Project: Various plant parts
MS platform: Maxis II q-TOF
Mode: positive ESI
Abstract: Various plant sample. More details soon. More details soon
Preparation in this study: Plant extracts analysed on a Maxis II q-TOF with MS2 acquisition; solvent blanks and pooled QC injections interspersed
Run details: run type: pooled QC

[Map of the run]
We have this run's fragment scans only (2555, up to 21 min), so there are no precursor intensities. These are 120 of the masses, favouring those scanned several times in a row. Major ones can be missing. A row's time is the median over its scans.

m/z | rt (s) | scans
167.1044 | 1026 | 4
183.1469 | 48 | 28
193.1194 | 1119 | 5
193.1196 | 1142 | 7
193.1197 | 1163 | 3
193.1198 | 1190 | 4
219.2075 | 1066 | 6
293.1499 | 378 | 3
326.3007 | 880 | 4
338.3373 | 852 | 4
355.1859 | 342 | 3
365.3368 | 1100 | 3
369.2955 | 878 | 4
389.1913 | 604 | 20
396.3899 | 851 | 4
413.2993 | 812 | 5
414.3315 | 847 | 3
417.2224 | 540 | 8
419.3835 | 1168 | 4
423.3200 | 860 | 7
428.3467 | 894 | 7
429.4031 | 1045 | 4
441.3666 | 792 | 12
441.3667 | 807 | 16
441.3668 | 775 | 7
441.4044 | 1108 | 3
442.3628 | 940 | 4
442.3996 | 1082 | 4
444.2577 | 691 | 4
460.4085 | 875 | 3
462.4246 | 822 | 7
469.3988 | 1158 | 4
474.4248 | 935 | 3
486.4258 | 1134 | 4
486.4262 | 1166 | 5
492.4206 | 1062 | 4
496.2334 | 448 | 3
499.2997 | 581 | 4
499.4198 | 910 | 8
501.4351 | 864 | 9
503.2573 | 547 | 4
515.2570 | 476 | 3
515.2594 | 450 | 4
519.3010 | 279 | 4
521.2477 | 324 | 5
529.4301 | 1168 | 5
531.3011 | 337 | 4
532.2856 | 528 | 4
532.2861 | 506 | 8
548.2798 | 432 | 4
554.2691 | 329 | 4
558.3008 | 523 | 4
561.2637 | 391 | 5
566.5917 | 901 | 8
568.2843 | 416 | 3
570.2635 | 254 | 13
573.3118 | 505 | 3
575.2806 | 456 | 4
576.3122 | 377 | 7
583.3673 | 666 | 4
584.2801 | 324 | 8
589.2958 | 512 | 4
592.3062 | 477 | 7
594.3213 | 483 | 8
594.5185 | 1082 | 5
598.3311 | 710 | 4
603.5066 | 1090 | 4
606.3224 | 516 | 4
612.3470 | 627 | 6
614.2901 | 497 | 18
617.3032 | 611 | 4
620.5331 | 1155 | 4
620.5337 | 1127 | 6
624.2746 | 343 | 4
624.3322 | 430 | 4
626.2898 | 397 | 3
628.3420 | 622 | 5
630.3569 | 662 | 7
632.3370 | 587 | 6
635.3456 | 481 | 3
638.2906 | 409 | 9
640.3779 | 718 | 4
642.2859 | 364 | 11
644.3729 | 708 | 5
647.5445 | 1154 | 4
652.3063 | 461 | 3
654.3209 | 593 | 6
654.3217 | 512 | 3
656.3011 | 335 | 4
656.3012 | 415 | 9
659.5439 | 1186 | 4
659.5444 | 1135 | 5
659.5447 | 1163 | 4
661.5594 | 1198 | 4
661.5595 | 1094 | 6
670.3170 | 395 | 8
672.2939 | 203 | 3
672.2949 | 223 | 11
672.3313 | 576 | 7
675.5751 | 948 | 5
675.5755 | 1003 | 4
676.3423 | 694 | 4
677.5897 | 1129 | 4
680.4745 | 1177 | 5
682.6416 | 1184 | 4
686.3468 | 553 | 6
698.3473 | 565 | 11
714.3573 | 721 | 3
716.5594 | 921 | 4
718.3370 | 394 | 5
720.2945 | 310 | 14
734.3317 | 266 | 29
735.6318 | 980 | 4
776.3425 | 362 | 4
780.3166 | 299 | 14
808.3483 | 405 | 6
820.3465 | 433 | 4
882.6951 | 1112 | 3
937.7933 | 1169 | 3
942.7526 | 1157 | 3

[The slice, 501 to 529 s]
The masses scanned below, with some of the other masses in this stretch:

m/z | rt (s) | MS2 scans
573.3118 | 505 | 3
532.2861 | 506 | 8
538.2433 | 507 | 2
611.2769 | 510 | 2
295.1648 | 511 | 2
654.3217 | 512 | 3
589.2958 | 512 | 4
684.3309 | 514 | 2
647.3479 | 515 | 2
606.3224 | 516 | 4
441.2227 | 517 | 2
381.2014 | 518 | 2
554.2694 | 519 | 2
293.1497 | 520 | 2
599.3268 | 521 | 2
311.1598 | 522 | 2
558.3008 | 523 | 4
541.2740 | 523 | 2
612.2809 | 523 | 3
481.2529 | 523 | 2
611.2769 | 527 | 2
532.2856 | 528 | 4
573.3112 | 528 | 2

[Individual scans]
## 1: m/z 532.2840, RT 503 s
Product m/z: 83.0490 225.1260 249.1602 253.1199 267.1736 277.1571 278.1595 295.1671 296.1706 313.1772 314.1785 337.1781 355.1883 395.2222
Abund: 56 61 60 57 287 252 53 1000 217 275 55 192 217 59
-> C29H42NO8+; most likely C29H38O8 as [M+NH4]+. No structure assigned. Confidence 0.87. Class: Prenol lipids. A better scan would help confirm this.
Annotated peaks:
- 83.0490: C5H7O+
- 225.1260: C16H17O+
- 253.1199: C17H17O2+
- 267.1736: C19H23O+
- 277.1571: C20H21O+
- 295.1671: C20H23O2+
- 313.1772: C20H25O3+
- 337.1781: C22H25O3+
- 355.1883: C22H27O4+
- 395.2222: C25H31O4+

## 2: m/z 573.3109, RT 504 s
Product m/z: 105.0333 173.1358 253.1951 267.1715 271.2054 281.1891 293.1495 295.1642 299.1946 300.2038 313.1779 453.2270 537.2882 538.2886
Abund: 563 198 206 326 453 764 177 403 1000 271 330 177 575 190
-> Tentative composition C31H45N2O8+. This ion alone may not settle the call. Confidence 0.72.
Annotated peaks:
- 105.0333: C7H5O+
- 253.1951: C19H25+
- 271.2054: C19H27O+
- 281.1891: C20H25O+
- 293.1495: C15H21N2O4+
- 295.1642: C15H23N2O4+
- 299.1946: C15H27N2O4+

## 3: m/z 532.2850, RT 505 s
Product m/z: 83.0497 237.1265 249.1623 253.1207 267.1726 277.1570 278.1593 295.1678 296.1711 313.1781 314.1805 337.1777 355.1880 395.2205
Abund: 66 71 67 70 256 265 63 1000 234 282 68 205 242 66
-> C29H42NO8+; most likely C29H38O8 as [M+NH4]+. No structure assigned. Confidence 0.87. Class: Prenol lipids. A better scan would help confirm this.
Annotated peaks:
- 83.0497: C5H7O+
- 237.1265: C17H17O+
- 249.1623: C19H21+
- 253.1207: C17H17O2+
- 267.1726: C19H23O+
- 277.1570: C20H21O+
- 295.1678: C20H23O2+
- 313.1781: C20H25O3+
- 337.1777: C22H25O3+
- 355.1880: C22H27O4+
- 395.2205: C25H31O4+

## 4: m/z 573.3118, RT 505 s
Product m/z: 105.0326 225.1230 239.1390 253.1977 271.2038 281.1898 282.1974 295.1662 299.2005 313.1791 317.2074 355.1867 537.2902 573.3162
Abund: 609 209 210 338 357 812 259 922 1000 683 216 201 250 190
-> Tentative composition C31H45N2O8+. This ion alone may not settle the call. Confidence 0.71.
Annotated peaks:
- 105.0326: C7H5O+
- 225.1230: C11H17N2O3+
- 239.1390: C12H19N2O3+
- 281.1898: C20H25O+
- 299.2005: C20H27O2+
- 313.1791: C20H25O3+
- 537.2902: C31H41N2O6+ loss of 2 H2O
- 573.3162: precursor

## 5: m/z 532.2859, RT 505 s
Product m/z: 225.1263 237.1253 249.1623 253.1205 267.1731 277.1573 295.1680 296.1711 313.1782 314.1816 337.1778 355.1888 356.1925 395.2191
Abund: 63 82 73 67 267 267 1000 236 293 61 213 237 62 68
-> C29H42NO8+; most likely C29H38O8 as [M+NH4]+. No structure assigned. Confidence 0.87. Class: Prenol lipids. A better scan would help confirm this.
Annotated peaks:
- 225.1263: C16H17O+
- 237.1253: C17H17O+
- 249.1623: C19H21+
- 253.1205: C17H17O2+
- 267.1731: C19H23O+
- 277.1573: C20H21O+
- 295.1680: C20H23O2+
- 313.1782: C20H25O3+
- 337.1778: C22H25O3+
- 355.1888: C22H27O4+
- 395.2191: C25H31O4+

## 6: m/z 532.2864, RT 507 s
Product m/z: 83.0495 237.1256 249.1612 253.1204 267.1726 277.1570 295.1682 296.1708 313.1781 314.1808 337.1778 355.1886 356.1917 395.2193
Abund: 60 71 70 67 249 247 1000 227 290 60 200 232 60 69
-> C29H42NO8+; most likely C29H38O8 as [M+NH4]+. No structure assigned. Confidence 0.87. Class: Prenol lipids. A better scan would help confirm this.
Annotated peaks:
- 83.0495: C5H7O+
- 237.1256: C17H17O+
- 249.1612: C19H21+
- 253.1204: C17H17O2+
- 267.1726: C19H23O+
- 277.1570: C20H21O+
- 295.1682: C20H23O2+
- 313.1781: C20H25O3+
- 337.1778: C22H25O3+
- 355.1886: C22H27O4+
- 395.2193: C25H31O4+

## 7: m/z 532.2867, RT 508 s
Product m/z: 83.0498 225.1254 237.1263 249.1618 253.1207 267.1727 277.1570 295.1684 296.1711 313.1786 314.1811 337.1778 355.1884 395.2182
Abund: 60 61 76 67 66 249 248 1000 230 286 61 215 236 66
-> C29H42NO8+; most likely C29H38O8 as [M+NH4]+. No structure assigned. Confidence 0.87. Class: Prenol lipids. A better scan would help confirm this.
Annotated peaks:
- 83.0498: C5H7O+
- 225.1254: C16H17O+
- 237.1263: C17H17O+
- 249.1618: C19H21+
- 253.1207: C17H17O2+
- 267.1727: C19H23O+
- 277.1570: C20H21O+
- 295.1684: C20H23O2+
- 313.1786: C20H25O3+
- 337.1778: C22H25O3+
- 355.1884: C22H27O4+
- 395.2182: C25H31O4+

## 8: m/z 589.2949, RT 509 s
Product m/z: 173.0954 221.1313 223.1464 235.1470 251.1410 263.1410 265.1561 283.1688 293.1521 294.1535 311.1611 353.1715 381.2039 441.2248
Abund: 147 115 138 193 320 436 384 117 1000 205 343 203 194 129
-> C32H45O10+; most likely C32H44O10 as [M+H]+. No structure assigned. Confidence 0.85.
Annotated peaks:
- 173.0954: C12H13O+
- 221.1313: C17H17+
- 223.1464: C17H19+
- 235.1470: C18H19+
- 251.1410: C18H19O+
- 263.1410: C19H19O+
- 265.1561: C19H21O+
- 283.1688: C19H23O2+
- 293.1521: C20H21O2+
- 311.1611: C20H23O3+
- 353.1715: C22H25O4+
- 381.2039: C24H29O4+
- 441.2248: C26H33O6+

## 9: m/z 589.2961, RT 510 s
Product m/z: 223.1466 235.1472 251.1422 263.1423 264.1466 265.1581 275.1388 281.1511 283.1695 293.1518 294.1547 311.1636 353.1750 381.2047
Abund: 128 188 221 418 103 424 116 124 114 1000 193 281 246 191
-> C32H45O10+; most likely C32H44O10 as [M+H]+. No structure assigned. Confidence 0.85.
Annotated peaks:
- 223.1466: C17H19+
- 235.1472: C18H19+
- 251.1422: C18H19O+
- 263.1423: C19H19O+
- 265.1581: C19H21O+
- 281.1511: C19H21O2+
- 283.1695: C19H23O2+
- 293.1518: C20H21O2+
- 311.1636: C20H23O3+
- 353.1750: C22H25O4+
- 381.2047: C24H29O4+

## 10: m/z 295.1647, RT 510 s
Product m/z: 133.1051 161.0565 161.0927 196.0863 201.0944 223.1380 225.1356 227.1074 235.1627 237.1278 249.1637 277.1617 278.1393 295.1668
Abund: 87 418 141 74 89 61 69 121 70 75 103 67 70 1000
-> The ion is C18H24NaO2+. May be an in-source fragment.

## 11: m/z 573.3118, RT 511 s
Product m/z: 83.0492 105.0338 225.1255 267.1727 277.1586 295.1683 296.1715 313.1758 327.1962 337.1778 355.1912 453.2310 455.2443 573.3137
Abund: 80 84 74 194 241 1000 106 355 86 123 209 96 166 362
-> Tentative composition C31H45N2O8+. This ion alone may not settle the call. Confidence 0.67.
Annotated peaks:
- 83.0492: C5H7O+
- 105.0338: C7H5O+
- 277.1586: C20H21O+
- 295.1683: C20H23O2+
- 327.1962: C21H27O3+
- 355.1912: C22H27O4+
- 453.2310: C27H33O6+
- 455.2443: C27H35O6+
- 573.3137: precursor

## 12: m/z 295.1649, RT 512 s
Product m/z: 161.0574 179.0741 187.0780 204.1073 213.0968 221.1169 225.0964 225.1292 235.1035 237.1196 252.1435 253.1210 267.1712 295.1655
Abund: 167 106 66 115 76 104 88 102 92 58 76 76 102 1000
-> The ion is C18H24NaO2+. May be an in-source fragment.

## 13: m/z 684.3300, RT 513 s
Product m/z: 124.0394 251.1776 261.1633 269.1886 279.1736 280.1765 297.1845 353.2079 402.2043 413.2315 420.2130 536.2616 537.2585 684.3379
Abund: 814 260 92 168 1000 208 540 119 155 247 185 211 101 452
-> C37H50NO11+; most likely C37H49NO11 as [M+H]+. No structure assigned. Confidence 0.85.
Annotated peaks:
- 124.0394: C6H6NO2+
- 251.1776: C19H23+
- 261.1633: C20H21+
- 269.1886: C19H25O+
- 279.1736: C20H23O+
- 297.1845: C20H25O2+
- 353.2079: C23H29O3+
- 402.2043: C26H28NO3+
- 413.2315: C25H33O5+
- 536.2616: C31H38NO7+
- 537.2585: C35H37O5+
- 684.3379: precursor

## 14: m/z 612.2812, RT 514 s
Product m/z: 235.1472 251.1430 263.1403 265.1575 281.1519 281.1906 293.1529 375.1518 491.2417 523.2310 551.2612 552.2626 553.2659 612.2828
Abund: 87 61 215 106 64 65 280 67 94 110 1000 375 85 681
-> Tentative composition C32H44NaO10+. The selected precursor is its M+1 isotope peak. Confidence 0.73.

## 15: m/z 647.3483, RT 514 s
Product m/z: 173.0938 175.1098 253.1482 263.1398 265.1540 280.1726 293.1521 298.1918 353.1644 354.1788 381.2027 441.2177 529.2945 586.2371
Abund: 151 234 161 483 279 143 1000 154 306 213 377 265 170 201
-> Tentative composition C34H51N2O10+. This ion alone may not settle the call. Confidence 0.75.
Annotated peaks:
- 173.0938: C12H13O+
- 175.1098: C12H15O+
- 265.1540: C14H21N2O3+
- 280.1726: C12H26NO6+
- 353.1644: C24H21N2O+
- 441.2177: C21H33N2O8+

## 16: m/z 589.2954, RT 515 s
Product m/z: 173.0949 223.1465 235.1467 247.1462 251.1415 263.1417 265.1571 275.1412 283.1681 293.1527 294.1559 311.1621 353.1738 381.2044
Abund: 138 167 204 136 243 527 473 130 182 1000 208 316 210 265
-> C32H45O10+; most likely C32H44O10 as [M+H]+. No structure assigned. Confidence 0.85.
Annotated peaks:
- 173.0949: C12H13O+
- 223.1465: C17H19+
- 235.1467: C18H19+
- 247.1462: C19H19+
- 251.1415: C18H19O+
- 263.1417: C19H19O+
- 265.1571: C19H21O+
- 275.1412: C20H19O+
- 283.1681: C19H23O2+
- 293.1527: C20H21O2+
- 311.1621: C20H23O3+
- 353.1738: C22H25O4+
- 381.2044: C24H29O4+

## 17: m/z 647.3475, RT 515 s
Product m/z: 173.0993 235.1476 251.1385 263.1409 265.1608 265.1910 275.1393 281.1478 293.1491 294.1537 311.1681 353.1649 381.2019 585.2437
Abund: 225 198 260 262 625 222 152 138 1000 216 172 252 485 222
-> Tentative composition C34H51N2O10+. This ion alone may not settle the call. Confidence 0.83.
Annotated peaks:
- 235.1476: C18H19+
- 251.1385: C13H19N2O3+
- 265.1608: C19H21O+
- 265.1910: C15H25N2O2+
- 281.1478: C14H21N2O4+
- 293.1491: C15H21N2O4+
- 311.1681: C13H27O8+
- 353.1649: C24H21N2O+

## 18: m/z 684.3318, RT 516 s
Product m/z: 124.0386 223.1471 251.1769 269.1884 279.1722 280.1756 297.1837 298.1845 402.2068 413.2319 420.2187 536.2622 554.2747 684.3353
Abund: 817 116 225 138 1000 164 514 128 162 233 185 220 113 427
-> C37H50NO11+; most likely C37H49NO11 as [M+H]+. No structure assigned. Confidence 0.85.
Annotated peaks:
- 124.0386: C6H6NO2+
- 223.1471: C17H19+
- 251.1769: C19H23+
- 269.1884: C19H25O+
- 279.1722: C20H23O+
- 297.1837: C20H25O2+
- 413.2319: C25H33O5+
- 536.2622: C31H38NO7+
- 554.2747: C31H40NO8+
- 684.3353: precursor

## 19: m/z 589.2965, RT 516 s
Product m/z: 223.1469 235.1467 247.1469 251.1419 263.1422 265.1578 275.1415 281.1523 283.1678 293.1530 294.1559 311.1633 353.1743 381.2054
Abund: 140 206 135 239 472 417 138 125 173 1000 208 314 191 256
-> C32H45O10+; most likely C32H44O10 as [M+H]+. No structure assigned. Confidence 0.85.
Annotated peaks:
- 223.1469: C17H19+
- 235.1467: C18H19+
- 247.1469: C19H19+
- 251.1419: C18H19O+
- 263.1422: C19H19O+
- 265.1578: C19H21O+
- 275.1415: C20H19O+
- 281.1523: C19H21O2+
- 283.1678: C19H23O2+
- 293.1530: C20H21O2+
- 311.1633: C20H23O3+
- 353.1743: C22H25O4+
- 381.2054: C24H29O4+

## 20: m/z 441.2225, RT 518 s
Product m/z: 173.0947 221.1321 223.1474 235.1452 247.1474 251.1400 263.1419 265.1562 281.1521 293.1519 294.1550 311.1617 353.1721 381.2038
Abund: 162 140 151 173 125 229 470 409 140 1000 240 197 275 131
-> The ion is C26H33O6+. Confidence 0.97.
Annotated peaks:
- 173.0947: C12H13O+
- 221.1321: C17H17+
- 223.1474: C17H19+
- 235.1452: C18H19+
- 247.1474: C19H19+
- 251.1400: C18H19O+
- 263.1419: C19H19O+
- 265.1562: C19H21O+
- 281.1521: C19H21O2+
- 293.1519: C20H21O2+
- 311.1617: C20H23O3+
- 353.1721: C22H25O4+ loss of C4H8O2
- 381.2038: C24H29O4+ loss of C2H4O2

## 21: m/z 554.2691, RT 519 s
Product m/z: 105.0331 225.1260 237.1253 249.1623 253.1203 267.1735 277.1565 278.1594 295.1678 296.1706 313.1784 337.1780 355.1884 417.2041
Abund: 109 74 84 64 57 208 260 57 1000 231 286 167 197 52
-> C31H40NO8+; most likely C31H36O8 as [M+NH4]+. No structure assigned. Confidence 0.82. Class: Prenol lipids.
Annotated peaks:
- 105.0331: C7H5O+
- 225.1260: C16H17O+
- 237.1253: C17H17O+
- 249.1623: C19H21+
- 253.1203: C17H17O2+
- 267.1735: C19H23O+
- 277.1565: C20H21O+
- 295.1678: C20H23O2+
- 313.1784: C20H25O3+
- 337.1780: C22H25O3+
- 355.1884: C22H27O4+
- 417.2041: C27H29O4+

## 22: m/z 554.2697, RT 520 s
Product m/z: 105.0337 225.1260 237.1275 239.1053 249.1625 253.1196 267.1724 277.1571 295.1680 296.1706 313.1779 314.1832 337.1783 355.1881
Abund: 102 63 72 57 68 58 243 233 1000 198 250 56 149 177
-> C31H40NO8+; most likely C31H36O8 as [M+NH4]+. No structure assigned. Confidence 0.82. Class: Prenol lipids.
Annotated peaks:
- 105.0337: C7H5O+
- 225.1260: C16H17O+
- 237.1275: C17H17O+
- 239.1053: C16H15O2+
- 249.1625: C19H21+
- 253.1196: C17H17O2+
- 267.1724: C19H23O+
- 277.1571: C20H21O+
- 295.1680: C20H23O2+
- 313.1779: C20H25O3+
- 337.1783: C22H25O3+
- 355.1881: C22H27O4+

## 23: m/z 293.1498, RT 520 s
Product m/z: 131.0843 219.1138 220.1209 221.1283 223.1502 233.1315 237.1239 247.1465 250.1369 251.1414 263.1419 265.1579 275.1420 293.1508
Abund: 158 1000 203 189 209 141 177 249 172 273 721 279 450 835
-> Tentative composition C20H21O2+. A better scan would help confirm this. Confidence 0.89.
Annotated peaks:
- 131.0843: C10H11+
- 219.1138: C17H15+ loss of C3H6O2
- 223.1502: C17H19+ loss of C3H2O2
- 233.1315: C18H17+ loss of C2H4O2
- 247.1465: C19H19+ loss of CH2O2
- 251.1414: C18H19O+ loss of C2H2O
- 263.1419: C19H19O+ loss of CH2O
- 265.1579: C19H21O+ loss of CO
- 275.1420: C20H19O+ loss of H2O
- 293.1508: precursor

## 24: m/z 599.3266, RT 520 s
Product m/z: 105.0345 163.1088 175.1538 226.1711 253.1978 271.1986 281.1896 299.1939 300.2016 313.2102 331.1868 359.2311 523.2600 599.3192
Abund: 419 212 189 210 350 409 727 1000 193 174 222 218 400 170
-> Tentative composition C33H47N2O8+. This ion alone may not settle the call. Confidence 0.64.
Annotated peaks:
- 105.0345: C7H5O+
- 163.1088: C6H15N2O3+
- 271.1986: C14H27N2O3+
- 281.1896: C20H25O+
- 299.1939: C15H27N2O4+
- 313.2102: C16H29N2O4+
- 359.2311: C21H31N2O3+

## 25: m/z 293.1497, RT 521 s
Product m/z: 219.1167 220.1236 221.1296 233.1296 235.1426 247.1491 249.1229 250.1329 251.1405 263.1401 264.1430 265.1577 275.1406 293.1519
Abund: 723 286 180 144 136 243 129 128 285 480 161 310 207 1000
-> The ion is C20H21O2+. Confidence 0.91.
Annotated peaks:
- 219.1167: C17H15+ loss of C3H6O2
- 221.1296: C17H17+ loss of C3H4O2
- 233.1296: C18H17+ loss of C2H4O2
- 247.1491: C19H19+ loss of CH2O2
- 251.1405: C18H19O+ loss of C2H2O
- 263.1401: C19H19O+ loss of CH2O
- 265.1577: C19H21O+ loss of CO
- 275.1406: C20H19O+ loss of H2O
- 293.1519: precursor

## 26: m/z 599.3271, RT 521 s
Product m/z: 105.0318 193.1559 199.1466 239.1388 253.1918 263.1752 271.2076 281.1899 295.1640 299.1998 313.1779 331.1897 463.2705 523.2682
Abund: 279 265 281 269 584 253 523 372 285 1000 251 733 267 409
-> Tentative composition C33H47N2O8+. This ion alone may not settle the call. Confidence 0.58.
Annotated peaks:
- 105.0318: C7H5O+
- 193.1559: C8H21N2O3+
- 199.1466: C15H19+
- 239.1388: C12H19N2O3+
- 263.1752: C15H23N2O2+
- 271.2076: C19H27O+
- 281.1899: C20H25O+
- 295.1640: C15H23N2O4+
- 299.1998: C20H27O2+
- 331.1897: C20H27O4+
- 523.2682: C31H39O7+ loss of C2H8N2O

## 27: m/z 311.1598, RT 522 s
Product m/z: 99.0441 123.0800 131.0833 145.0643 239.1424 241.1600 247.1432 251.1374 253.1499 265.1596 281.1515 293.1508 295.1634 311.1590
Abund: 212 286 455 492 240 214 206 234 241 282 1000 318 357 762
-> Mass differences fit H2O to 293.1508, C2H4O2 to 251.1374, CH2O2 + H2O to 247.1432.

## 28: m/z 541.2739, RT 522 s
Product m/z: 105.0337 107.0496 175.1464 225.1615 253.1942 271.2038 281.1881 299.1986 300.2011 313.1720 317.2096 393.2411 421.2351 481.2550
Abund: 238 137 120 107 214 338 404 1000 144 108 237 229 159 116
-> C31H41O8+; most likely C31H40O8 as [M+H]+. No structure assigned. Confidence 0.84.
Annotated peaks:
- 105.0337: C7H5O+
- 107.0496: C7H7O+
- 175.1464: C13H19+
- 225.1615: C17H21+
- 253.1942: C19H25+
- 271.2038: C19H27O+
- 281.1881: C20H25O+
- 299.1986: C20H27O2+
- 317.2096: C20H29O3+
- 393.2411: C26H33O3+
- 421.2351: C27H33O4+
- 481.2550: C29H37O6+ loss of C2H4O2

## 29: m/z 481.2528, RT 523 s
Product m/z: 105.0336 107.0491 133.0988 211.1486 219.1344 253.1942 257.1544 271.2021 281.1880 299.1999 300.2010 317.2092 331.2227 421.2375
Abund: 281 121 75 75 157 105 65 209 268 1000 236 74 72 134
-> The ion is C29H37O6+. Confidence 1.00.
Annotated peaks:
- 105.0336: C7H5O+
- 107.0491: C7H7O+
- 211.1486: C16H19+
- 253.1942: C19H25+
- 257.1544: C17H21O2+
- 271.2021: C19H27O+
- 281.1880: C20H25O+
- 299.1999: C20H27O2+
- 317.2092: C20H29O3+
- 331.2227: C21H31O3+
- 421.2375: C27H33O4+ loss of C2H4O2

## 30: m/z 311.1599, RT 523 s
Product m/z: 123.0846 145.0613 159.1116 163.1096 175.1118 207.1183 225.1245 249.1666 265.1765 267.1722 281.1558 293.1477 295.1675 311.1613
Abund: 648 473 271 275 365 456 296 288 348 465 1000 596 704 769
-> Mass differences fit H2O to 293.1477, CO2 to 267.1722.

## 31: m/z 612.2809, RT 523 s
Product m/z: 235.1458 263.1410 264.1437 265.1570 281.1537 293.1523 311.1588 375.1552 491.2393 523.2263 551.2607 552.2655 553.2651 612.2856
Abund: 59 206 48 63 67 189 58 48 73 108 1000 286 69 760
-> C32H44NaO10+; most likely C32H44O10 as [M+Na]+. No structure assigned. The selected precursor is its M+1 isotope peak. Confidence 0.79.

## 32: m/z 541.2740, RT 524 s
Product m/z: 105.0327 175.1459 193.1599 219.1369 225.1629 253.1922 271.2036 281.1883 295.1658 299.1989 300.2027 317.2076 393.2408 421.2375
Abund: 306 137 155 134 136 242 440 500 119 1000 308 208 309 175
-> C31H41O8+; most likely C31H40O8 as [M+H]+. No structure assigned. Confidence 0.84.
Annotated peaks:
- 105.0327: C7H5O+
- 175.1459: C13H19+
- 193.1599: C13H21O+
- 219.1369: C14H19O2+
- 225.1629: C17H21+
- 253.1922: C19H25+
- 271.2036: C19H27O+
- 281.1883: C20H25O+
- 295.1658: C20H23O2+
- 299.1989: C20H27O2+
- 317.2076: C20H29O3+
- 393.2408: C26H33O3+
- 421.2375: C27H33O4+

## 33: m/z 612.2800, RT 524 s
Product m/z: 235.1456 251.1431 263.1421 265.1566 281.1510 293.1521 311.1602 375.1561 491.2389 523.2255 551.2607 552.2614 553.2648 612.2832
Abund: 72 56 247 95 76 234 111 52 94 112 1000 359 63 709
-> C32H44NaO10+; most likely C32H44O10 as [M+Na]+. No structure assigned. The selected precursor is its M+1 isotope peak. Confidence 0.82.

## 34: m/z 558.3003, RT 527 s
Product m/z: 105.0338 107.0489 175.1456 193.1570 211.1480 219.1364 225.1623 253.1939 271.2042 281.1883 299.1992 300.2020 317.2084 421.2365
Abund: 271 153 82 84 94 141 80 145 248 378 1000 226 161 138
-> Elutes with scan 28, and together they fit one molecule, C31H40O8, as [M+H]+ there and [M+NH4]+ here. That would make the ion C31H44NO8+.
Annotated peaks:
- 105.0338: C7H5O+
- 107.0489: C7H7O+
- 193.1570: C13H21O+
- 211.1480: C16H19+
- 219.1364: C14H19O2+
- 225.1623: C17H21+
- 253.1939: C19H25+
- 271.2042: C19H27O+
- 281.1883: C20H25O+
- 299.1992: C20H27O2+
- 317.2084: C20H29O3+
- 421.2365: C27H33O4+

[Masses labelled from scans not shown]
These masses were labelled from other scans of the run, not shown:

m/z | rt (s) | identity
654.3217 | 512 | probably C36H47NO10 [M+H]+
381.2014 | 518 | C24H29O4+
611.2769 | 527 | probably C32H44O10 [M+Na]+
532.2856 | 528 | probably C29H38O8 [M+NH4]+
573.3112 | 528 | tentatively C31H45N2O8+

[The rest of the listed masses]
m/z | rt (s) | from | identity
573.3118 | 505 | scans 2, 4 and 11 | tentatively C31H45N2O8+
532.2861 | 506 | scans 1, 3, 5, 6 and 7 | probably C29H38O8 [M+NH4]+
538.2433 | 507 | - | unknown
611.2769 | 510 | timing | probably [M+Na]+ of the molecule that gives 589.2958 (C32H44O10)
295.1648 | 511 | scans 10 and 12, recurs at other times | probably C18H24NaO2+ (perhaps background, or a peak's tail)
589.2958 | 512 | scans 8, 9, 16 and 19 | probably C32H44O10 [M+H]+
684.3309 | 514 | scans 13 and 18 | probably C37H49NO11 [M+H]+
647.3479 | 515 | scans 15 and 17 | tentatively C34H51N2O10+
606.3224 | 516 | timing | probably [M+NH4]+ of the molecule that gives 589.2958 (C32H44O10)
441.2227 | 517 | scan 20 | C26H33O6+
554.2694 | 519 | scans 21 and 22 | probably C31H36O8 [M+NH4]+
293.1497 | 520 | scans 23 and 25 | tentatively C20H21O2+
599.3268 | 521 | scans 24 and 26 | tentatively C33H47N2O8+
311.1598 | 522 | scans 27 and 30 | unknown
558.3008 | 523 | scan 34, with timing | probably [M+NH4]+ of the molecule that gives 541.2740 (C31H40O8)
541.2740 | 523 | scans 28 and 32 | probably C31H40O8 [M+H]+
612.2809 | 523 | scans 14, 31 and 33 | perhaps an isotope peak of C32H44NaO10+
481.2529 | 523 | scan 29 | C29H37O6+

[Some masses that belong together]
- At 512 s, 3 masses probably come from one molecule, C32H44O10: 589.2958 [M+H]+, 611.2769 [M+Na]+ and 606.3224 [M+NH4]+.
- At 523 s, 2 masses probably come from one molecule, C31H40O8: 541.2740 [M+H]+ and 558.3008 [M+NH4]+.